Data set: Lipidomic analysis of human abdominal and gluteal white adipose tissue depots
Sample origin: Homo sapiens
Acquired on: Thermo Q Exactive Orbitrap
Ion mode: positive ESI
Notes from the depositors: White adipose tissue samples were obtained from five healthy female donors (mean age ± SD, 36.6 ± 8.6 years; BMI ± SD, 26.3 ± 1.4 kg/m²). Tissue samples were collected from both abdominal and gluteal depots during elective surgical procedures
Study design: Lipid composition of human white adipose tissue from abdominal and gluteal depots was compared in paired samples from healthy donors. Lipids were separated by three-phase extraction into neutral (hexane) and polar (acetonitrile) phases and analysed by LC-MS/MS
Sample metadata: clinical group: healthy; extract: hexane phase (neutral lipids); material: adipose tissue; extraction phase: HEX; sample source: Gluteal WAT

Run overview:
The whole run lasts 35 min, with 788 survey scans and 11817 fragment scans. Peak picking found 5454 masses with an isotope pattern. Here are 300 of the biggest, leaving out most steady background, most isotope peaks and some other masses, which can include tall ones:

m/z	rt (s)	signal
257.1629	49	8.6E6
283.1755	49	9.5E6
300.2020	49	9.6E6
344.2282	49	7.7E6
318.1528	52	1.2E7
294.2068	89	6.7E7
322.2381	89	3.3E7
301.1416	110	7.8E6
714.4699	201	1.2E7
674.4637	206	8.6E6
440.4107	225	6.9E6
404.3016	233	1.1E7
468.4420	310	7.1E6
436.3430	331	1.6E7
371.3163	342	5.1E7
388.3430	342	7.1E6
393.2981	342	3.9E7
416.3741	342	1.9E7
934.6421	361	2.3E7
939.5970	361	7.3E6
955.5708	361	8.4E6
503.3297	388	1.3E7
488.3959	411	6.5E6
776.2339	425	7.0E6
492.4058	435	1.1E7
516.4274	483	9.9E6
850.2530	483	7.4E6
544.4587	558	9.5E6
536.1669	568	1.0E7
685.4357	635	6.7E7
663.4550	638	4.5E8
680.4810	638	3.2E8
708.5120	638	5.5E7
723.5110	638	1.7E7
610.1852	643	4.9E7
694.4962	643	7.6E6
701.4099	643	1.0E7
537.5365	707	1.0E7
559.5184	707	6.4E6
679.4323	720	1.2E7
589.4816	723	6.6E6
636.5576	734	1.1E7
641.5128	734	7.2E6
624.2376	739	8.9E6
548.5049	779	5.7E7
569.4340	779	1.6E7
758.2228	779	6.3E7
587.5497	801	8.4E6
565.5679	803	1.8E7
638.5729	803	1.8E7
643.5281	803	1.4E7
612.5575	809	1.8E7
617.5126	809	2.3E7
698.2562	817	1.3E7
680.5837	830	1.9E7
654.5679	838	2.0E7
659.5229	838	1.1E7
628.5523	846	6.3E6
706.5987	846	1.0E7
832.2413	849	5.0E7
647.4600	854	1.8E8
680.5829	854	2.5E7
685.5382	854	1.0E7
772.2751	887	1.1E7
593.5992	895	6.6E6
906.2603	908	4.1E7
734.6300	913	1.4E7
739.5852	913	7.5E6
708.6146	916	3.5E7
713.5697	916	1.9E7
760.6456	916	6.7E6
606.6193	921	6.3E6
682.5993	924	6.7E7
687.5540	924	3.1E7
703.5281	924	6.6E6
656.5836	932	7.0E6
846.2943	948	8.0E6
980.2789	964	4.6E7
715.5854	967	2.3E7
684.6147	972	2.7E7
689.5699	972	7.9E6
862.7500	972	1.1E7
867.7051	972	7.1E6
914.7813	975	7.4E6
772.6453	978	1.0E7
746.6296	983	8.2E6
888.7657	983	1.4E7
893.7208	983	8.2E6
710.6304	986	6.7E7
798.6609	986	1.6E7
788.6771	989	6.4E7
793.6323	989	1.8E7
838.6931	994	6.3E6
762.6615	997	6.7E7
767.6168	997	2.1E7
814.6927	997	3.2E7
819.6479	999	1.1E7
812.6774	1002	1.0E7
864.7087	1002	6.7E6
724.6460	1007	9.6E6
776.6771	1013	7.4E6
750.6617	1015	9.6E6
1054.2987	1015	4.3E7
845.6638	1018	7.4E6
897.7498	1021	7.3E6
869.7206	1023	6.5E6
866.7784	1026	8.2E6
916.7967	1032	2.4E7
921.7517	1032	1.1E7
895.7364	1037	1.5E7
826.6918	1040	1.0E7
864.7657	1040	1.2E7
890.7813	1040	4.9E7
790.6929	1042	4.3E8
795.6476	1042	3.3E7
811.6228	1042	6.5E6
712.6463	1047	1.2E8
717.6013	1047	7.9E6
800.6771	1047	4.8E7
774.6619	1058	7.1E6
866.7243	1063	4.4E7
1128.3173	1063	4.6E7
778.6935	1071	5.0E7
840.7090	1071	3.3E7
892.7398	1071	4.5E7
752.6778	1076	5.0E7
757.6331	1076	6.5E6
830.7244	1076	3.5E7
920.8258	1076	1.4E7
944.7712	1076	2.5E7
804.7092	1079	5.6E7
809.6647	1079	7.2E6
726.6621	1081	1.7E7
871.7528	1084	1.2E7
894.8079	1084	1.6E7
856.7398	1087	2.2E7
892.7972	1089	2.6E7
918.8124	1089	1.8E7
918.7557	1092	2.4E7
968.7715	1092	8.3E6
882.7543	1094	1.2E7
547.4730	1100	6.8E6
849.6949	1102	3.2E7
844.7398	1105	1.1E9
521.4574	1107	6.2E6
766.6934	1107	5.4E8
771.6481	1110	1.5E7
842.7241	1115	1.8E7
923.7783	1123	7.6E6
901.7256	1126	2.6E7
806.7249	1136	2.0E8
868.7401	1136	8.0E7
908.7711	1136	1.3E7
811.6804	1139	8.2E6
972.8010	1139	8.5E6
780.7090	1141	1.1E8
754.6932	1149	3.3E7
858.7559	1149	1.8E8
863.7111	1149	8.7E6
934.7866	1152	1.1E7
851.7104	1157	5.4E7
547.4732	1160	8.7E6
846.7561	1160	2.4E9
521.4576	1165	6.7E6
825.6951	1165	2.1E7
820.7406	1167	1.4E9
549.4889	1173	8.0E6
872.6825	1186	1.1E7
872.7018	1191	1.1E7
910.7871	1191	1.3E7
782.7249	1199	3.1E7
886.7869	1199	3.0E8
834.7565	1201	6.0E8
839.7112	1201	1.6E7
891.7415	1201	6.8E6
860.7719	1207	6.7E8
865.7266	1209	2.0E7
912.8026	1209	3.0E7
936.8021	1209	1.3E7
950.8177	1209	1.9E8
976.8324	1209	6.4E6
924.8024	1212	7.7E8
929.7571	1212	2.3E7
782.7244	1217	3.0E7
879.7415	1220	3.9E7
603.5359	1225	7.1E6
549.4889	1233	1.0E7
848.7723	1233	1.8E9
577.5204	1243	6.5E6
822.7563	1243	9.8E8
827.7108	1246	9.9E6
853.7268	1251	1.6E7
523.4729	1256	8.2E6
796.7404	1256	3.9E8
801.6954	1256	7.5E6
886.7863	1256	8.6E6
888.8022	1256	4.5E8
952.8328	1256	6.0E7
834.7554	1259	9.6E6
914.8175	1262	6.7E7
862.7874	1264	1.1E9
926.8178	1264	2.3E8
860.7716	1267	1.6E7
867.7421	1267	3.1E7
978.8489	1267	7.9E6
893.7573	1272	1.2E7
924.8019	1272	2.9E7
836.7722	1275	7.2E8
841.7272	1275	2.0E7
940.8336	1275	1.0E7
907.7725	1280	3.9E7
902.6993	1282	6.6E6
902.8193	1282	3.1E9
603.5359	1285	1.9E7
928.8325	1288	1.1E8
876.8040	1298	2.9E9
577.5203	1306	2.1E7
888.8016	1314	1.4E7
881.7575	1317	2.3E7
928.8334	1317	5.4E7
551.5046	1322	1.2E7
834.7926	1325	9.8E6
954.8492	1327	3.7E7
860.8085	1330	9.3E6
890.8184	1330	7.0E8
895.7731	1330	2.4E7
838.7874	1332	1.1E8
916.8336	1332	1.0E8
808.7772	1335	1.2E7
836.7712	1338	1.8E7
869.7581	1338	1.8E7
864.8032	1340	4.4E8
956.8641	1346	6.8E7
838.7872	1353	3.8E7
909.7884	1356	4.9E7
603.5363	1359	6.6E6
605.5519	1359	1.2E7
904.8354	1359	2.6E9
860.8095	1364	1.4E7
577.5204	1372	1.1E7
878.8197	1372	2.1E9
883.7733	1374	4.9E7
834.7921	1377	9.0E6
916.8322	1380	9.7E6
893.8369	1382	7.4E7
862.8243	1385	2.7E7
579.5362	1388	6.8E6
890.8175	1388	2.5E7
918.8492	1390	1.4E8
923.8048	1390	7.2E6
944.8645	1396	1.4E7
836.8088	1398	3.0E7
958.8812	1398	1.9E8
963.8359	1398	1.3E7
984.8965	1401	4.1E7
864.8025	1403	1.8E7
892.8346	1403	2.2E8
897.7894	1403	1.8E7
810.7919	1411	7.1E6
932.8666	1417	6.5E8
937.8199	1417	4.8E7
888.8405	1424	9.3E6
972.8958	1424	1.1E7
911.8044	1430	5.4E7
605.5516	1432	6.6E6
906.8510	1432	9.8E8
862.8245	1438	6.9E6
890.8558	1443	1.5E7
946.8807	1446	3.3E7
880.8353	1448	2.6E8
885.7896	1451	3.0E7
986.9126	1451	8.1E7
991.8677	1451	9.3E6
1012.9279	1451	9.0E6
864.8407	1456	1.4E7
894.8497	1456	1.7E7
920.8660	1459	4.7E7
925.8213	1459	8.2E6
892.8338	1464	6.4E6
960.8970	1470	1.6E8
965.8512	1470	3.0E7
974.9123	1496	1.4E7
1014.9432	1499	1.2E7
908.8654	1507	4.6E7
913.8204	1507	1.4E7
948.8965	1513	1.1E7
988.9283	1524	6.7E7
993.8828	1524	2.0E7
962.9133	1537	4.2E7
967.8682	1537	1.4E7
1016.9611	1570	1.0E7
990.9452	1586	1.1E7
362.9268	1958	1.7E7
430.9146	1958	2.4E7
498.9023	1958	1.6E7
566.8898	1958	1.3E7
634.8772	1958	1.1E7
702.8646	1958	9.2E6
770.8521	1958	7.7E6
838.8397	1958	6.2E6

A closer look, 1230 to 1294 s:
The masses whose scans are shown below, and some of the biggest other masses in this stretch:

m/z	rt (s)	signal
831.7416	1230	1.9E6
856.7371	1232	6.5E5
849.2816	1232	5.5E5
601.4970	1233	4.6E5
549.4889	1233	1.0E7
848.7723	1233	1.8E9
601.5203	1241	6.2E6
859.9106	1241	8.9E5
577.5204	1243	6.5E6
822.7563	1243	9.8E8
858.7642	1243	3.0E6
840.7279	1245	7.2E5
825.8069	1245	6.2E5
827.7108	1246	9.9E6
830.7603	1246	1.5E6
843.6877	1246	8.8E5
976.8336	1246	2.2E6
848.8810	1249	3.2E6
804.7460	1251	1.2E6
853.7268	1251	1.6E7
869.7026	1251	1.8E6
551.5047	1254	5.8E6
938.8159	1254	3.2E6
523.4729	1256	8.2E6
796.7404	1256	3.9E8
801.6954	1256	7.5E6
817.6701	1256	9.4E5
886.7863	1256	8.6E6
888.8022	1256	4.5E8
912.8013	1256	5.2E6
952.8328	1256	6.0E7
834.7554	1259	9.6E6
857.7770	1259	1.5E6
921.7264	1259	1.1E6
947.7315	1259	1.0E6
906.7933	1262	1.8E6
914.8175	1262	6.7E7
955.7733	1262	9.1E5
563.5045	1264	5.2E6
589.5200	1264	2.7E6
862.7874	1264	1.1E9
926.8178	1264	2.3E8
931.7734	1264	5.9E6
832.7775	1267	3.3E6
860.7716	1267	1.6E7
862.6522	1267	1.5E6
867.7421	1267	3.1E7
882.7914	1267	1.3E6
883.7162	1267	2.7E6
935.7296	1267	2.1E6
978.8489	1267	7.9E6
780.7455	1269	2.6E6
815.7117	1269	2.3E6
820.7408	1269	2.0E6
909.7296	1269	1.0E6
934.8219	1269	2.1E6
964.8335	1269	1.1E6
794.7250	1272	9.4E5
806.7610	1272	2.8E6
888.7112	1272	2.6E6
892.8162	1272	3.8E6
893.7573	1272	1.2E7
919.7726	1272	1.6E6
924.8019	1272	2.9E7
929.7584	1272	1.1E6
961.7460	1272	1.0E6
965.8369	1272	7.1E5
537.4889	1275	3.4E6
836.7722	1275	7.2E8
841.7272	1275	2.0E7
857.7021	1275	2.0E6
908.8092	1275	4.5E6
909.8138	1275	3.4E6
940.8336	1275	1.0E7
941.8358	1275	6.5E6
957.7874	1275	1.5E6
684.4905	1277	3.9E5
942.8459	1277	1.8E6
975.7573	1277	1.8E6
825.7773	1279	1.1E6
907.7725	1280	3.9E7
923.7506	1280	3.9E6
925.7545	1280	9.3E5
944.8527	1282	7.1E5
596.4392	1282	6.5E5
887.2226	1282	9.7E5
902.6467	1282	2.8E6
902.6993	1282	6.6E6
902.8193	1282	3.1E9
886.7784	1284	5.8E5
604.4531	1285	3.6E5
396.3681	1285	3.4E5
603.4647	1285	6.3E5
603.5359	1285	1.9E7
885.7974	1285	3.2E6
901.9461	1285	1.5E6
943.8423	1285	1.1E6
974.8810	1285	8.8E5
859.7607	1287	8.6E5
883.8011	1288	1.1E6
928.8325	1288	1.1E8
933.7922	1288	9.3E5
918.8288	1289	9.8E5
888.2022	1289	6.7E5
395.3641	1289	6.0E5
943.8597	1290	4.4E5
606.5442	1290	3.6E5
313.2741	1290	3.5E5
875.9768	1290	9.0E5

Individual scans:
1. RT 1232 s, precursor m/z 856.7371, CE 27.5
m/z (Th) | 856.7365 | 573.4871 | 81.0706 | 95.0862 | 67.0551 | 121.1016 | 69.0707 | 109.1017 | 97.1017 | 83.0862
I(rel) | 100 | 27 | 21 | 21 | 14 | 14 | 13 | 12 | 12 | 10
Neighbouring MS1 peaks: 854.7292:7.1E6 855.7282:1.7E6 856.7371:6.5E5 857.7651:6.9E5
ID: Composition C52H99NNaO6+; not identified further. Another ion of the same compound would help confirm this.
Peak assignments: 856.7365 = C52H99NNaO6+ (precursor); 573.4871 = C35H66NaO4+; 109.1017 = C8H13+; 97.1017 = C7H13+; 95.0862 = C7H11+; 83.0862 = C6H11+; 81.0706 = C6H9+; 69.0707 = C5H9+; 67.0551 = C5H7+

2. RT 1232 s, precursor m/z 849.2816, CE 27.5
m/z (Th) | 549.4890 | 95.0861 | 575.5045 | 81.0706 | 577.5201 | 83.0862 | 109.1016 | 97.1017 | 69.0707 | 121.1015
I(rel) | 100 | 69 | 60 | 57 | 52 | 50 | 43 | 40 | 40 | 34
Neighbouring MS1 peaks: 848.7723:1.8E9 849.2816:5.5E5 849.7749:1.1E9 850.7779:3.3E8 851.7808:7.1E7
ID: Small ions: 109.1016 C8H13+, 97.1017 C7H13+, 95.0861 C7H11+, 83.0862 C6H11+, 81.0706 C6H9+, 69.0707 C5H9+. No formula scored well. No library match. The spectrum may be mixed.

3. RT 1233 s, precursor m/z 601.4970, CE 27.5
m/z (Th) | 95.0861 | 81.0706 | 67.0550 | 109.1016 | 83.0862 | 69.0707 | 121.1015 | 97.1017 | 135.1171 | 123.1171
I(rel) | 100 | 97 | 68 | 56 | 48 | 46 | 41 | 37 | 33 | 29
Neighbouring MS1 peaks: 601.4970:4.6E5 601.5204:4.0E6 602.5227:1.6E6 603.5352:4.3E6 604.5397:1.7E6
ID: Small ions: 109.1016 C8H13+, 97.1017 C7H13+, 95.0861 C7H11+, 83.0862 C6H11+, 81.0706 C6H9+, 69.0707 C5H9+, 67.0550 C5H7+. Formula candidates: C42H65O2+, score 0.35. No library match. The spectrum may be mixed.

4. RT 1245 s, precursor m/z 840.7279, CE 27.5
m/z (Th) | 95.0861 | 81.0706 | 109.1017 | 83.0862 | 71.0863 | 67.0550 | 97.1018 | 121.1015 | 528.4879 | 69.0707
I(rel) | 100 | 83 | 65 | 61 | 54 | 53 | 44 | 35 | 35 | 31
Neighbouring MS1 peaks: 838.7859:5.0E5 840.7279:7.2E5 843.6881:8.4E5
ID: Small ions: 109.1017 C8H13+, 97.1018 C7H13+, 95.0861 C7H11+, 83.0862 C6H11+, 81.0706 C6H9+, 71.0863 C5H11+, 69.0707 C5H9+, 67.0550 C5H7+. No formula scored well. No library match.

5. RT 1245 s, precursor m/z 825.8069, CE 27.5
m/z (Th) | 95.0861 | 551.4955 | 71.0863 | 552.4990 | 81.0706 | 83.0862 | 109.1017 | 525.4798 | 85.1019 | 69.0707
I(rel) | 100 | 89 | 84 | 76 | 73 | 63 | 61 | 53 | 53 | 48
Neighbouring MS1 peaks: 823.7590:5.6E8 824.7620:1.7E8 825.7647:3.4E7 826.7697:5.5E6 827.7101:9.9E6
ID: Small ions: 109.1017 C8H13+, 95.0861 C7H11+, 85.1019 C6H13+, 83.0862 C6H11+, 81.0706 C6H9+, 71.0863 C5H11+, 69.0707 C5H9+. No formula scored well. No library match. The spectrum may be mixed.

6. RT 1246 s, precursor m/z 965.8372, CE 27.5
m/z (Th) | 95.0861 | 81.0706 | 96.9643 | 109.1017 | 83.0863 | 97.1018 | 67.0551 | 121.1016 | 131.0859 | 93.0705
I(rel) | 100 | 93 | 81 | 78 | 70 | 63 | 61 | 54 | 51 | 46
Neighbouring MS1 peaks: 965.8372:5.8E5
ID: Small ions: 131.0859 C10H11+, 109.1017 C8H13+, 97.1018 C7H13+, 95.0861 C7H11+, 93.0705 C7H9+, 83.0863 C6H11+, 81.0706 C6H9+, 67.0551 C5H7+. No formula scored well. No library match.

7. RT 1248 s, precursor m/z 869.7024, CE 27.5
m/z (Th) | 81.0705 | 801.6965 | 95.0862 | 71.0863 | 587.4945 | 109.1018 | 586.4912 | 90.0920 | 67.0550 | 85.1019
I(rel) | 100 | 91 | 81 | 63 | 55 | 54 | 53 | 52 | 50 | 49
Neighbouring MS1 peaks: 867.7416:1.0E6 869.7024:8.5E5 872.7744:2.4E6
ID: Ion formula probably C53H98KO6+.
Peak assignments: 109.1018 = C8H13+; 95.0862 = C7H11+; 85.1019 = C6H13+; 81.0705 = C6H9+; 71.0863 = C5H11+; 67.0550 = C5H7+

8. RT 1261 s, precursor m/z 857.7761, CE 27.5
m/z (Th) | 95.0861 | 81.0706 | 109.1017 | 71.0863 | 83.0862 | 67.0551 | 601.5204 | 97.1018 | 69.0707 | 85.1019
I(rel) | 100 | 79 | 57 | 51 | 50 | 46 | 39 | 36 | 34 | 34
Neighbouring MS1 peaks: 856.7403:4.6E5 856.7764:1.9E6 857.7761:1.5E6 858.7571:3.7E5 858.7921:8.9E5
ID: Small ions: 109.1017 C8H13+, 97.1018 C7H13+, 95.0861 C7H11+, 85.1019 C6H13+, 83.0862 C6H11+, 81.0706 C6H9+, 71.0863 C5H11+, 69.0707 C5H9+, 67.0551 C5H7+. No formula scored well. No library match.

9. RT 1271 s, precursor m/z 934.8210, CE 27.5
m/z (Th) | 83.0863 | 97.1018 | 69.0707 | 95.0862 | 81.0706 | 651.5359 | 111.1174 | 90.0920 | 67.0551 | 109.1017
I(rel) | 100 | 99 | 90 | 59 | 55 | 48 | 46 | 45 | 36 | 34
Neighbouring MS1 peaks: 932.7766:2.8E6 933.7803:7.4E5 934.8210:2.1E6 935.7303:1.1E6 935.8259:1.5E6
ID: Composition C61H108NO5+; not identified further. Another ion of the same compound would help confirm this.
Peak assignments: 651.5359 = C43H71O4+; 111.1174 = C8H15+; 109.1017 = C8H13+; 97.1018 = C7H13+; 95.0862 = C7H11+; 90.0920 = C4H12NO+; 83.0863 = C6H11+; 81.0706 = C6H9+; 69.0707 = C5H9+; 67.0551 = C5H7+

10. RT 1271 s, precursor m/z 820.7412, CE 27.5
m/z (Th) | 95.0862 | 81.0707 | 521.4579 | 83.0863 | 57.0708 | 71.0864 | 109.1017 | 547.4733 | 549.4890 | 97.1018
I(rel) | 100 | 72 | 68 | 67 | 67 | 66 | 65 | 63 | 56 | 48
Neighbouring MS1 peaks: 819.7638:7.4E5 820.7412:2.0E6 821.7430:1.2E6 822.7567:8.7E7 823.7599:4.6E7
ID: triacylglycerol; TG 48:2; C51H94O6; [M+NH4]+.
Peak assignments: 549.4890 = C35H65O4+; 547.4733 = C35H63O4+; 521.4579 = C33H61O4+; 109.1017 = C8H13+; 97.1018 = C7H13+; 95.0862 = C7H11+; 83.0863 = C6H11+; 81.0707 = C6H9+; 71.0864 = C5H11+; 57.0708 = C4H9+

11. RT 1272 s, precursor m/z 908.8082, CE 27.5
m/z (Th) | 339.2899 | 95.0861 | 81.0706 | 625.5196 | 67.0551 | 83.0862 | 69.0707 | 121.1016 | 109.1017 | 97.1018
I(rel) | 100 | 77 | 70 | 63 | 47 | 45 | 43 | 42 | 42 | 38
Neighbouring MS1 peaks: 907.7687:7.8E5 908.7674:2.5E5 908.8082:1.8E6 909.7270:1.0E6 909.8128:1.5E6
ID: Composition C59H106NO5+; not identified further. Another ion of the same compound would help confirm this.
Peak assignments: 339.2899 = C21H39O3+; 109.1017 = C8H13+; 97.1018 = C7H13+; 95.0861 = C7H11+; 83.0862 = C6H11+; 81.0706 = C6H9+; 69.0707 = C5H9+; 67.0551 = C5H7+

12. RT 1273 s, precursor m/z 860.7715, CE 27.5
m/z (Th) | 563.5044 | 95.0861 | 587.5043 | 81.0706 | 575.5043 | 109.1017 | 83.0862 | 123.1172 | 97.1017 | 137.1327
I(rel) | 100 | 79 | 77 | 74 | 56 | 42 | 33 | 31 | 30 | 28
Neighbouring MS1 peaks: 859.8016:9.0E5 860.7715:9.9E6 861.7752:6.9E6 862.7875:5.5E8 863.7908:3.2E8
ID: [M+NH4]+ of TG 51:3, C54H98O6 (rule-based lipid annotation).
Peak assignments: 587.5043 = C38H67O4+; 575.5043 = C37H67O4+; 563.5044 = C36H67O4+; 137.1327 = C10H17+; 109.1017 = C8H13+; 97.1017 = C7H13+; 95.0861 = C7H11+; 83.0862 = C6H11+; 81.0706 = C6H9+

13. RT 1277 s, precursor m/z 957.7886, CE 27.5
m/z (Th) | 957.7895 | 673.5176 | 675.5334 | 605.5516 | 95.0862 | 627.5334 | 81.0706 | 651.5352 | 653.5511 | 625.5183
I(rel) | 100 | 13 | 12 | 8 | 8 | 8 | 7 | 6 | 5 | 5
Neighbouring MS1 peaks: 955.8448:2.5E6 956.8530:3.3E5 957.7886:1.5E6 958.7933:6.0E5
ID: C61H106NaO6+; most likely C61H106O6 as [M+Na]+. No structure assigned. Class: Glycerolipids.
Peak assignments: 957.7895 = C61H106NaO6+ (precursor); 675.5334 = C43H72NaO4+; 673.5176 = C43H70NaO4+; 651.5352 = C41H72NaO4+; 627.5334 = C39H72NaO4+; 625.5183 = C39H70NaO4+; 95.0862 = C7H11+; 81.0706 = C6H9+

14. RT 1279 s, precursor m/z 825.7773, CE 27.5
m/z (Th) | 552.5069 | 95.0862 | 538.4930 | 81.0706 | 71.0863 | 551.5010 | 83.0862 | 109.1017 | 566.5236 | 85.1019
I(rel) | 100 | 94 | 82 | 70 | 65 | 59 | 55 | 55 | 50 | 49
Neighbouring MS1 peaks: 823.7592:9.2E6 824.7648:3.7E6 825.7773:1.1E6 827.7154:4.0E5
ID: Small ions: 109.1017 C8H13+, 95.0862 C7H11+, 85.1019 C6H13+, 83.0862 C6H11+, 81.0706 C6H9+, 71.0863 C5H11+. No formula scored well. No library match.

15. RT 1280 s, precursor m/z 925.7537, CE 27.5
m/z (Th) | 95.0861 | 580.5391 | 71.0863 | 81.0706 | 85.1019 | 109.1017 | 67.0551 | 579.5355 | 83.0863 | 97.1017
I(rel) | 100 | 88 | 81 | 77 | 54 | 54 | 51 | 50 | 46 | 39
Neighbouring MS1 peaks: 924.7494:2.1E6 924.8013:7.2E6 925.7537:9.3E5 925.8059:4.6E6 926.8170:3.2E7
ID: Small ions: 109.1017 C8H13+, 97.1017 C7H13+, 95.0861 C7H11+, 85.1019 C6H13+, 83.0863 C6H11+, 81.0706 C6H9+, 71.0863 C5H11+, 67.0551 C5H7+. No formula scored well. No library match. The spectrum may be mixed.

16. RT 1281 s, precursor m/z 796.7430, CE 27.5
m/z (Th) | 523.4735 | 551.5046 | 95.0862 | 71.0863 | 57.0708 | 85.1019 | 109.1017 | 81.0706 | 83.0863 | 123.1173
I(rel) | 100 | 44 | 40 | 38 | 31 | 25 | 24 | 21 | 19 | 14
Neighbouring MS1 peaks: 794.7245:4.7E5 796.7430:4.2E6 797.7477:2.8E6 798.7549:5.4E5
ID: triacylglycerol; TG 46:0; C49H94O6; [M+NH4]+.
Peak assignments: 551.5046 = C35H67O4+; 523.4735 = C33H63O4+; 109.1017 = C8H13+; 95.0862 = C7H11+; 85.1019 = C6H13+; 83.0863 = C6H11+; 81.0706 = C6H9+; 71.0863 = C5H11+; 57.0708 = C4H9+

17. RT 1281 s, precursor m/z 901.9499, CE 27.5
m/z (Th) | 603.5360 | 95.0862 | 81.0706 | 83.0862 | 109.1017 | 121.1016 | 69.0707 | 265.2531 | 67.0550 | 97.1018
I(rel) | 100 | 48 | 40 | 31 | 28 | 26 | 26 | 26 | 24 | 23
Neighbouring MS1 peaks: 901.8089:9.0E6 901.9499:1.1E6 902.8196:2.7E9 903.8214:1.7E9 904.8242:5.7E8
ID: Small ions: 109.1017 C8H13+, 97.1018 C7H13+, 95.0862 C7H11+, 83.0862 C6H11+, 81.0706 C6H9+, 69.0707 C5H9+, 67.0550 C5H7+. No formula scored well. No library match. The spectrum may be mixed.

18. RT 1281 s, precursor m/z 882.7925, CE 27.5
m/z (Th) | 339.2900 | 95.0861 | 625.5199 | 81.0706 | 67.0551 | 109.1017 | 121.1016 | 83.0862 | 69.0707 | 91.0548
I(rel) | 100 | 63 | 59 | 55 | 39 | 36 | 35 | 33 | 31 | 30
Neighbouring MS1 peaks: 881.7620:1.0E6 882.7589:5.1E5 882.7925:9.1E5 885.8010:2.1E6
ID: Ion formula probably C57H104NO5+.
Peak assignments: 625.5199 = C41H69O4+; 339.2900 = C21H39O3+; 109.1017 = C8H13+; 95.0861 = C7H11+; 91.0548 = C7H7+; 83.0862 = C6H11+; 81.0706 = C6H9+; 69.0707 = C5H9+; 67.0551 = C5H7+

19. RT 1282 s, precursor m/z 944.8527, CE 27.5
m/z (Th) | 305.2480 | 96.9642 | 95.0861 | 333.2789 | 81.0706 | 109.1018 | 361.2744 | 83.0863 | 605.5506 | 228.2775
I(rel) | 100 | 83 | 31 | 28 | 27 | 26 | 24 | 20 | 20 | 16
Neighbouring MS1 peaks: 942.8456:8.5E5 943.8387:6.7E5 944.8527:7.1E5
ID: Ion formula probably C60H112NO6+.

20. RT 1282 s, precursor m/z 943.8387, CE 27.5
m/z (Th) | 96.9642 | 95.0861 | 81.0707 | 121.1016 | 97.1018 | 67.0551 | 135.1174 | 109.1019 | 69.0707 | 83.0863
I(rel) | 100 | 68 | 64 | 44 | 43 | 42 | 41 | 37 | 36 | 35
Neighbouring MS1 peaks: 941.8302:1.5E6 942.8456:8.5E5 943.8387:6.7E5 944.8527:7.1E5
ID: Small ions: 109.1019 C8H13+, 97.1018 C7H13+, 95.0861 C7H11+, 83.0863 C6H11+, 81.0707 C6H9+, 69.0707 C5H9+, 67.0551 C5H7+. No formula scored well. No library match.

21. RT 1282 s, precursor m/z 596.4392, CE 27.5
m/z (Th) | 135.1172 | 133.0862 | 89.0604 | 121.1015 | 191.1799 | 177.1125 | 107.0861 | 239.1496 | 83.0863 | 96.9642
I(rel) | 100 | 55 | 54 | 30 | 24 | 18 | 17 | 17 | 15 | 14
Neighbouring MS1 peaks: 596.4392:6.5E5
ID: Ion formula probably C30H62NO10+.
Peak assignments: 239.1496 = C10H23O6+; 191.1799 = C14H23+; 177.1125 = C8H17O4+; 133.0862 = C6H13O3+; 107.0861 = C8H11+; 89.0604 = C4H9O2+; 83.0863 = C6H11+

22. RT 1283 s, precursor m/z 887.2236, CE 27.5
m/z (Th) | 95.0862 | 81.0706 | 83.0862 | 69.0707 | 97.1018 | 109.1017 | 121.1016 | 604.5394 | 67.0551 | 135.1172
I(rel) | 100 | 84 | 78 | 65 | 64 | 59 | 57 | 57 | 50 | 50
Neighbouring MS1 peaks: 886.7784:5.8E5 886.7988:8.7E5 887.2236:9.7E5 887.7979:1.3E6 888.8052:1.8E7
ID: Small ions: 109.1017 C8H13+, 97.1018 C7H13+, 95.0862 C7H11+, 83.0862 C6H11+, 81.0706 C6H9+, 69.0707 C5H9+, 67.0551 C5H7+. No formula scored well. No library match. The spectrum may be mixed.

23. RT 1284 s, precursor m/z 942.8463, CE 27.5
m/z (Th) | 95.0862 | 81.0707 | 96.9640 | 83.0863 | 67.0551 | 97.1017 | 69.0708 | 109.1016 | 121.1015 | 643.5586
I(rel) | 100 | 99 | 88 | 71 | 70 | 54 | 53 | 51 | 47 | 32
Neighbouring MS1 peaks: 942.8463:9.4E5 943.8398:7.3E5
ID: Ion formula probably C60H112NO6+.
Peak assignments: 643.5586 = C41H73NO4+•; 109.1016 = C8H13+; 97.1017 = C7H13+; 95.0862 = C7H11+; 83.0863 = C6H11+; 81.0707 = C6H9+; 69.0708 = C5H9+; 67.0551 = C5H7+

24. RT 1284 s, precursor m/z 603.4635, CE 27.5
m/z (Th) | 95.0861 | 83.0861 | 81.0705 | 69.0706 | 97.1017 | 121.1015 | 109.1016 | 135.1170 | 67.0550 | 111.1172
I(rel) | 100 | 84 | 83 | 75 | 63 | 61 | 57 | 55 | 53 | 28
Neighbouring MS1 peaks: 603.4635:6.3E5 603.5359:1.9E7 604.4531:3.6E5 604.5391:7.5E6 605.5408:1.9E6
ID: Formula candidates: C37H63O6+, score 0.89. Top candidate: [M+H]+ of C37H62O6. Under C37H63O6+: assigned ions: 111.1172 C8H15+, 109.1016 C8H13+, 97.1017 C7H13+, 95.0861 C7H11+, 83.0861 C6H11+, 81.0705 C6H9+, 69.0706 C5H9+, 67.0550 C5H7+. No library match. The spectrum may be mixed.

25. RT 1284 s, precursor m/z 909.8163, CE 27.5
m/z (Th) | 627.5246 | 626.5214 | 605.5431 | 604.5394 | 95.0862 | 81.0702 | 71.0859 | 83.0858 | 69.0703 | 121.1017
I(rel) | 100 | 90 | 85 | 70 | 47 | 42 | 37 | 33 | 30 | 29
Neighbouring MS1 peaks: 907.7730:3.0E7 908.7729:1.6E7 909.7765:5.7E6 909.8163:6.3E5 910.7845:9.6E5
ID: Small ions: 95.0862 C7H11+, 83.0858 C6H11+, 81.0702 C6H9+, 71.0859 C5H11+, 69.0703 C5H9+. No formula scored well. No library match. The spectrum may be mixed.

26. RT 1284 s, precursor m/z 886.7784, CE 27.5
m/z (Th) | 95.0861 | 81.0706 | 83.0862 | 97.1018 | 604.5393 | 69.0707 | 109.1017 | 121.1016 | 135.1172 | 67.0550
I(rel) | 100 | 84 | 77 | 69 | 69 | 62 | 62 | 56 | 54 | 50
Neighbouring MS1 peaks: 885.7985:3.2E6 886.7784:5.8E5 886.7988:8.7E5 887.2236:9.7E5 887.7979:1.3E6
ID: Small ions: 109.1017 C8H13+, 97.1018 C7H13+, 95.0861 C7H11+, 83.0862 C6H11+, 81.0706 C6H9+, 69.0707 C5H9+, 67.0550 C5H7+. No formula scored well. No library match. The spectrum may be mixed.

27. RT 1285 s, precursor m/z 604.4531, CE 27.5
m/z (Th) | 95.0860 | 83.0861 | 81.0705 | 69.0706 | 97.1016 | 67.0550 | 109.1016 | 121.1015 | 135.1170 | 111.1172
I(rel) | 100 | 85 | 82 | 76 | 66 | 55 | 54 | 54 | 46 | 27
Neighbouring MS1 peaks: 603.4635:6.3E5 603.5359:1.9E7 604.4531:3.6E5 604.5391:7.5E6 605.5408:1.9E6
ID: Small ions: 111.1172 C8H15+, 109.1016 C8H13+, 97.1016 C7H13+, 95.0860 C7H11+, 83.0861 C6H11+, 81.0705 C6H9+, 69.0706 C5H9+, 67.0550 C5H7+. Formula candidates: C43H58NO+, score 0.42. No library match. The spectrum may be mixed.

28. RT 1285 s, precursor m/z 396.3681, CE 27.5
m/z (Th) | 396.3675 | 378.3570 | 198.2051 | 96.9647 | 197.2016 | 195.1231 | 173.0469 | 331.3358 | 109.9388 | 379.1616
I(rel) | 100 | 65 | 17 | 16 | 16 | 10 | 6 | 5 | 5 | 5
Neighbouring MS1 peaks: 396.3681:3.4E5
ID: Ion formula probably C24H47N2O2+. What was isolated is the M+1 isotope of that ion.

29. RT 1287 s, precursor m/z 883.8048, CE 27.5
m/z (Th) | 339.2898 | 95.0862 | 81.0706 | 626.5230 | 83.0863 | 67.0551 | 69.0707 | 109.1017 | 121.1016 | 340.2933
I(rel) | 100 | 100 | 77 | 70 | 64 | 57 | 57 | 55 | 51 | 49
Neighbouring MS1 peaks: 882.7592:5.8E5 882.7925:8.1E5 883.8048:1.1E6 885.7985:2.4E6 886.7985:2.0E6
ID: Small ions: 109.1017 C8H13+, 95.0862 C7H11+, 83.0863 C6H11+, 81.0706 C6H9+, 69.0707 C5H9+, 67.0551 C5H7+. No formula scored well. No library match.

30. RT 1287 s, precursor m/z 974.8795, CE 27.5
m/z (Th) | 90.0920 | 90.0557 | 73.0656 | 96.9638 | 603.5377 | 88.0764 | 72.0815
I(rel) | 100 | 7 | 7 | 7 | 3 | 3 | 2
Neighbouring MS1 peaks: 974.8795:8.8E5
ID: Small ions: 90.0920 C4H12NO+, 90.0557 C3H8NO2+, 73.0656 C4H9O+. No formula scored well. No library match.

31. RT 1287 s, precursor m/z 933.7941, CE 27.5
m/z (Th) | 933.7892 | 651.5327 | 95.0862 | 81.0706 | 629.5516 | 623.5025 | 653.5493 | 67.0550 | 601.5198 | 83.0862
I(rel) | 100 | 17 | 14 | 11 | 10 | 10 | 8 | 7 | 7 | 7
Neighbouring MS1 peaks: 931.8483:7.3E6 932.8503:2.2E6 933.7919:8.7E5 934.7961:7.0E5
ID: Composition C59H106NaO6+; not identified further. Another ion of the same compound would help confirm this.
Peak assignments: 933.7892 = C59H106NaO6+ (precursor); 653.5493 = C41H74NaO4+; 623.5025 = C39H68NaO4+; 95.0862 = C7H11+; 83.0862 = C6H11+; 81.0706 = C6H9+; 67.0550 = C5H7+

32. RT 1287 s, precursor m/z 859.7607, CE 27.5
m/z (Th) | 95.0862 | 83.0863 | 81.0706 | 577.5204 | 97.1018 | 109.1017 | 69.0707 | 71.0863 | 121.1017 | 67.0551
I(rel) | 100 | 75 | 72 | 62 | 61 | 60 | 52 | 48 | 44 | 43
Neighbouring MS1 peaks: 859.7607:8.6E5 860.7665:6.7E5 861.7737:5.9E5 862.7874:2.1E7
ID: Small ions: 109.1017 C8H13+, 97.1018 C7H13+, 95.0862 C7H11+, 83.0863 C6H11+, 81.0706 C6H9+, 71.0863 C5H11+, 69.0707 C5H9+, 67.0551 C5H7+. No formula scored well. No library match.

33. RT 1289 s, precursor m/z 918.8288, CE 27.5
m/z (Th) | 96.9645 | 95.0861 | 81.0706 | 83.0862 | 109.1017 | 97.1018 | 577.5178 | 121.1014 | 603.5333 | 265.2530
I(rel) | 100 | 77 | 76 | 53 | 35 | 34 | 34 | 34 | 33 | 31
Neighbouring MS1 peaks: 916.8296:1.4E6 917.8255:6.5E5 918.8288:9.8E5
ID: Small ions: 109.1017 C8H13+, 97.1018 C7H13+, 95.0861 C7H11+, 83.0862 C6H11+, 81.0706 C6H9+. No formula scored well. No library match.

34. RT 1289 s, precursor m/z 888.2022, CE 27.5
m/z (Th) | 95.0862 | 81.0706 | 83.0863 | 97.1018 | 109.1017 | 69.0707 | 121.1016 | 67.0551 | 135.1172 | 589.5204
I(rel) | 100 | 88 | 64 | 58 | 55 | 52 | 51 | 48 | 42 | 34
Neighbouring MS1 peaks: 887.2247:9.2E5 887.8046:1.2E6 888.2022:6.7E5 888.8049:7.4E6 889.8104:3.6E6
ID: Small ions: 109.1017 C8H13+, 97.1018 C7H13+, 95.0862 C7H11+, 83.0863 C6H11+, 81.0706 C6H9+, 69.0707 C5H9+, 67.0551 C5H7+. No formula scored well. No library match. The spectrum may be mixed.

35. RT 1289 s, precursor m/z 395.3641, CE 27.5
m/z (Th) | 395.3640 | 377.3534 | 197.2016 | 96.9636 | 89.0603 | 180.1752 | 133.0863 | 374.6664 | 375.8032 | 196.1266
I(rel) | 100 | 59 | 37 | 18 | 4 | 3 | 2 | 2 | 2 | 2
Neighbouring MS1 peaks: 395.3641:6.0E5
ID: Ion formula probably C24H47N2O2+.
Possible structures for C24H46N2O2 [M+H]+ (probability): 1,14-diazacyclohexacosane-2,15-dione, O=C1CCCCCCCCCCCNC(=O)CCCCCCCCCCCN1 (0.35); other (0.65)
Peak assignments: 395.3640 = C24H47N2O2+ (precursor); 377.3534 = C24H45N2O+ loss of H2O; 197.2016 = C12H25N2+ loss of C12H22O2; 180.1752 = C12H22N+

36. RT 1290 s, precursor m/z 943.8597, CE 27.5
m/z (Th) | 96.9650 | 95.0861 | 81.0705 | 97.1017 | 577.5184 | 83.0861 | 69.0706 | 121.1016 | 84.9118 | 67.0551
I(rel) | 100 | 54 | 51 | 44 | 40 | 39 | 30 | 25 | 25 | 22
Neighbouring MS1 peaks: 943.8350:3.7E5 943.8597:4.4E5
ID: Small ions: 97.1017 C7H13+, 95.0861 C7H11+, 83.0861 C6H11+, 81.0705 C6H9+, 69.0706 C5H9+, 67.0551 C5H7+. No formula scored well. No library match.

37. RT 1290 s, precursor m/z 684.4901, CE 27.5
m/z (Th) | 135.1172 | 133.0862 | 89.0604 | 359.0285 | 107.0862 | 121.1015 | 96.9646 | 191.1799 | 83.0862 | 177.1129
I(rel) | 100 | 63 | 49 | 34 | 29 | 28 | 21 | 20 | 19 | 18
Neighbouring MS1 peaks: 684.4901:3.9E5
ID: Ion formula probably C34H70NO12+.
Possible structures for C34H66O12 [M+NH4]+ (probability): CC(C)CC(C)(C#CC(C)(CC(C)C)OCCOCCOCCOCCOCCO)OCCOCCOCCOCCOCCO (0.21); other (0.79)
Peak assignments: 191.1799 = C14H23+; 177.1129 = C8H17O4+; 133.0862 = C6H13O3+; 107.0862 = C8H11+; 89.0604 = C4H9O2+; 83.0862 = C6H11+

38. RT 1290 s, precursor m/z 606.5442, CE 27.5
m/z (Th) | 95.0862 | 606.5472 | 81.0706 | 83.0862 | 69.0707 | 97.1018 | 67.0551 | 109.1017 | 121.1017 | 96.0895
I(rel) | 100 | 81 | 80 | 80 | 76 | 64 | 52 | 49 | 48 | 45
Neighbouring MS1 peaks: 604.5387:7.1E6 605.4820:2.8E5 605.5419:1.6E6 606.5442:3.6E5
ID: Small ions: 109.1017 C8H13+, 97.1018 C7H13+, 95.0862 C7H11+, 83.0862 C6H11+, 81.0706 C6H9+, 69.0707 C5H9+, 67.0551 C5H7+. No formula scored well. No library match.

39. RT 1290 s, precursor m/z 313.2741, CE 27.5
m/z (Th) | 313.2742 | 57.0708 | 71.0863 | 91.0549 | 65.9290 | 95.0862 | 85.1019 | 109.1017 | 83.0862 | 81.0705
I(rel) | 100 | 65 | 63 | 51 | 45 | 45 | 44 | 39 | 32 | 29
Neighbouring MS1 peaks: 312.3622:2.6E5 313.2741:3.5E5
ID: Likely the lipid MG 16:0 (C19H38O4, [M+H-H2O]+).
Peak assignments: 313.2742 = C19H37O3+ (precursor); 109.1017 = C8H13+; 95.0862 = C7H11+; 91.0549 = C7H7+; 85.1019 = C6H13+; 83.0862 = C6H11+; 81.0705 = C6H9+; 71.0863 = C5H11+; 57.0708 = C4H9+

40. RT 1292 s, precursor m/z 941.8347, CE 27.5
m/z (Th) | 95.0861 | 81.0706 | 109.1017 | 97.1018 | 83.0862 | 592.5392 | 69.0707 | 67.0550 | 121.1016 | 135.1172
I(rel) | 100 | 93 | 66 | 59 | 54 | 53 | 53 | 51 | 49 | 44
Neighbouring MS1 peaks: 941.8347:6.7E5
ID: Ion formula probably C60H110NO6+.

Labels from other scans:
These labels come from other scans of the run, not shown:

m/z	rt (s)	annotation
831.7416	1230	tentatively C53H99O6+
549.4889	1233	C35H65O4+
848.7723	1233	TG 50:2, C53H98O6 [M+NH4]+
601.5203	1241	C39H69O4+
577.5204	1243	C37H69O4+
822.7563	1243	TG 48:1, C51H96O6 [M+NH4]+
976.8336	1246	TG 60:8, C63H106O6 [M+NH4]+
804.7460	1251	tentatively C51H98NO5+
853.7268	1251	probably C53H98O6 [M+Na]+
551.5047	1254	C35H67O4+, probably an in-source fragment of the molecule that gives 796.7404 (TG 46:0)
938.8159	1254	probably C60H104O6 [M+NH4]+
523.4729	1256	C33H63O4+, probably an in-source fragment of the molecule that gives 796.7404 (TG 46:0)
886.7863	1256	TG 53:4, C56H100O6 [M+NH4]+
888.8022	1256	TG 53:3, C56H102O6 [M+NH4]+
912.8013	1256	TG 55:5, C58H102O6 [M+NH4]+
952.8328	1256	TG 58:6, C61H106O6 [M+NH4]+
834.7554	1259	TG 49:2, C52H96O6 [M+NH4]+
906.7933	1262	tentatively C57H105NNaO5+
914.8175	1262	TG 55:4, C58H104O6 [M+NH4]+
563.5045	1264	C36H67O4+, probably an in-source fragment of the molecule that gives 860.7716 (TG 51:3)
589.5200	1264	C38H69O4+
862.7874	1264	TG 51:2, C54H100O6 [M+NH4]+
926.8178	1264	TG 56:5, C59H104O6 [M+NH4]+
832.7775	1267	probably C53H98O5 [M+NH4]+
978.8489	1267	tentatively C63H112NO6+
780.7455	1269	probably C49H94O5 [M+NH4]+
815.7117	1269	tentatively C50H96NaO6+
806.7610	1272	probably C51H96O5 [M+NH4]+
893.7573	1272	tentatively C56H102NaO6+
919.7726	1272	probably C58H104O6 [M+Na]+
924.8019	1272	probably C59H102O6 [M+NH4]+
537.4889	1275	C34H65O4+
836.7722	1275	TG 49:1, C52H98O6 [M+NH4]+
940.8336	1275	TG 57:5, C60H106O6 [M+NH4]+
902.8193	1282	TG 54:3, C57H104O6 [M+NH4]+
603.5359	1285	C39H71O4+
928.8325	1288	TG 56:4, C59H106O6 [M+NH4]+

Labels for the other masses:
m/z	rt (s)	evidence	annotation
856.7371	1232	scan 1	probably C52H99NNaO6+
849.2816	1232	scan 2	no label
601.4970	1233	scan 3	no label
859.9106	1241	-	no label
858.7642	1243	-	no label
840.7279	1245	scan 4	no label
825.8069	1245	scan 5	no label
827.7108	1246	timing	probably [M+Na]+ of the molecule that gives 822.7563 (TG 48:1)
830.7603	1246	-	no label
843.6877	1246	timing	probably [M+K]+ of the molecule that gives 822.7563 (TG 48:1)
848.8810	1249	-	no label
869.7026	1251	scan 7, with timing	probably [M+K]+ of the molecule that gives 853.7268 (C53H98O6)
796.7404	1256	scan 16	TG 46:0, C49H94O6 [M+NH4]+
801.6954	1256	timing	probably [M+Na]+ of the molecule that gives 796.7404 (TG 46:0)
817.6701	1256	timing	probably [M+K]+ of the molecule that gives 796.7404 (TG 46:0)
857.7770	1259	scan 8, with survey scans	probably an isotope peak of 856.7757
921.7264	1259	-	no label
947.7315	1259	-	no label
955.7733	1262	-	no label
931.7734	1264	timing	probably [M+Na]+ of the molecule that gives 926.8178 (TG 56:5)
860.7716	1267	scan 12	TG 51:3, C54H98O6 [M+NH4]+
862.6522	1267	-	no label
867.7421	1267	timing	probably [M+Na]+ of the molecule that gives 862.7874 (TG 51:2)
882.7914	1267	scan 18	tentatively C57H104NO5+
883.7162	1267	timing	probably [M+K]+ of the molecule that gives 862.7874 (TG 51:2)
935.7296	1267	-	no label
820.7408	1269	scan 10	TG 48:2, C51H94O6 [M+NH4]+
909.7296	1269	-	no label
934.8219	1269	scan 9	probably C61H108NO5+
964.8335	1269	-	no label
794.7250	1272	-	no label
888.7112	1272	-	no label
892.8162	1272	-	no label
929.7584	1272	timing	probably [M+Na]+ of the molecule that gives 924.8019 (C59H102O6)
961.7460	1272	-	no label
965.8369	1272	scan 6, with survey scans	probably an isotope peak of 964.8335
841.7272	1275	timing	probably [M+Na]+ of the molecule that gives 836.7722 (TG 49:1)
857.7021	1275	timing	probably [M+K]+ of the molecule that gives 836.7722 (TG 49:1)
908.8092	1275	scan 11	probably C59H106NO5+
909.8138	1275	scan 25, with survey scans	probably an isotope peak of 908.8092
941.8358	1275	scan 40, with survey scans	probably an isotope peak of 940.8336
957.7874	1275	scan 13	probably C61H106O6 [M+Na]+
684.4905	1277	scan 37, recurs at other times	tentatively C34H70NO12+ (perhaps background, or a peak's tail)
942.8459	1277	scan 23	tentatively C60H112NO6+
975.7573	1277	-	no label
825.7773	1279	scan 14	no label
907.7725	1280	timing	probably [M+Na]+ of the molecule that gives 902.8193 (TG 54:3)
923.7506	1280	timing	probably [M+K]+ of the molecule that gives 902.8193 (TG 54:3)
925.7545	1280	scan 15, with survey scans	probably an isotope peak of 923.7506
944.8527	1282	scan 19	perhaps an isotope peak of C60H112NO6+
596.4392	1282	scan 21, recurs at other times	tentatively C30H62NO10+ (perhaps background, or a peak's tail)
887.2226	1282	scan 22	no label
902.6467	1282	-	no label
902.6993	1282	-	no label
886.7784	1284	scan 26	no label
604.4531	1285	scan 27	no label
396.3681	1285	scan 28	perhaps an isotope peak of C24H47N2O2+
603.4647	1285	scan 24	no label
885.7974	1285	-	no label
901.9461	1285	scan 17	no label
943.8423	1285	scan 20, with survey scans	probably an isotope peak of 942.8459
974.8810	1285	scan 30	no label
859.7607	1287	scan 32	no label
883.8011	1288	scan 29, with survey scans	probably an isotope peak of 882.7914
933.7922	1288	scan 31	probably C59H106NaO6+
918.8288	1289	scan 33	no label
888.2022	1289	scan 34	no label
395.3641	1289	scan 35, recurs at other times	tentatively C24H47N2O2+ (perhaps background, or a peak's tail)
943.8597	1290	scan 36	no label
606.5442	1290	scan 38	no label
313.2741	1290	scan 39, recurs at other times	likely MG 16:0, C19H38O4 [M+H-H2O]+ (perhaps background, or a peak's tail)
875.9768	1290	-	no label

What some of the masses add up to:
- At 1243 s, 3 masses probably come from one molecule, TG 48:1 (C51H96O6): 822.7563 [M+NH4]+, 827.7108 [M+Na]+ and 843.6877 [M+K]+.
- At 1251 s, 2 masses probably come from one molecule, C53H98O6: 853.7268 [M+Na]+ and 869.7026 [M+K]+.
- At 1256 s, 5 masses probably come from one molecule, TG 46:0 (C49H94O6): 796.7404 [M+NH4]+, 801.6954 [M+Na]+, 817.6701 [M+K]+, 523.4729 fragment and 551.5047 fragment.
- At 1264 s, 3 masses probably come from one molecule, TG 51:2 (C54H100O6): 862.7874 [M+NH4]+, 867.7421 [M+Na]+ and 883.7162 [M+K]+.
- At 1264 s, 2 masses probably come from one molecule, TG 56:5 (C59H104O6): 926.8178 [M+NH4]+ and 931.7734 [M+Na]+.
- At 1267 s, 2 masses probably come from one molecule, TG 51:3 (C54H98O6): 860.7716 [M+NH4]+ and 563.5045 fragment.
- At 1272 s, 2 masses probably come from one molecule, C59H102O6: 924.8019 [M+NH4]+ and 929.7584 [M+Na]+.
- At 1275 s, 3 masses probably come from one molecule, TG 49:1 (C52H98O6): 836.7722 [M+NH4]+, 841.7272 [M+Na]+ and 857.7021 [M+K]+.
- At 1282 s, 3 masses probably come from one molecule, TG 54:3 (C57H104O6): 902.8193 [M+NH4]+, 907.7725 [M+Na]+ and 923.7506 [M+K]+.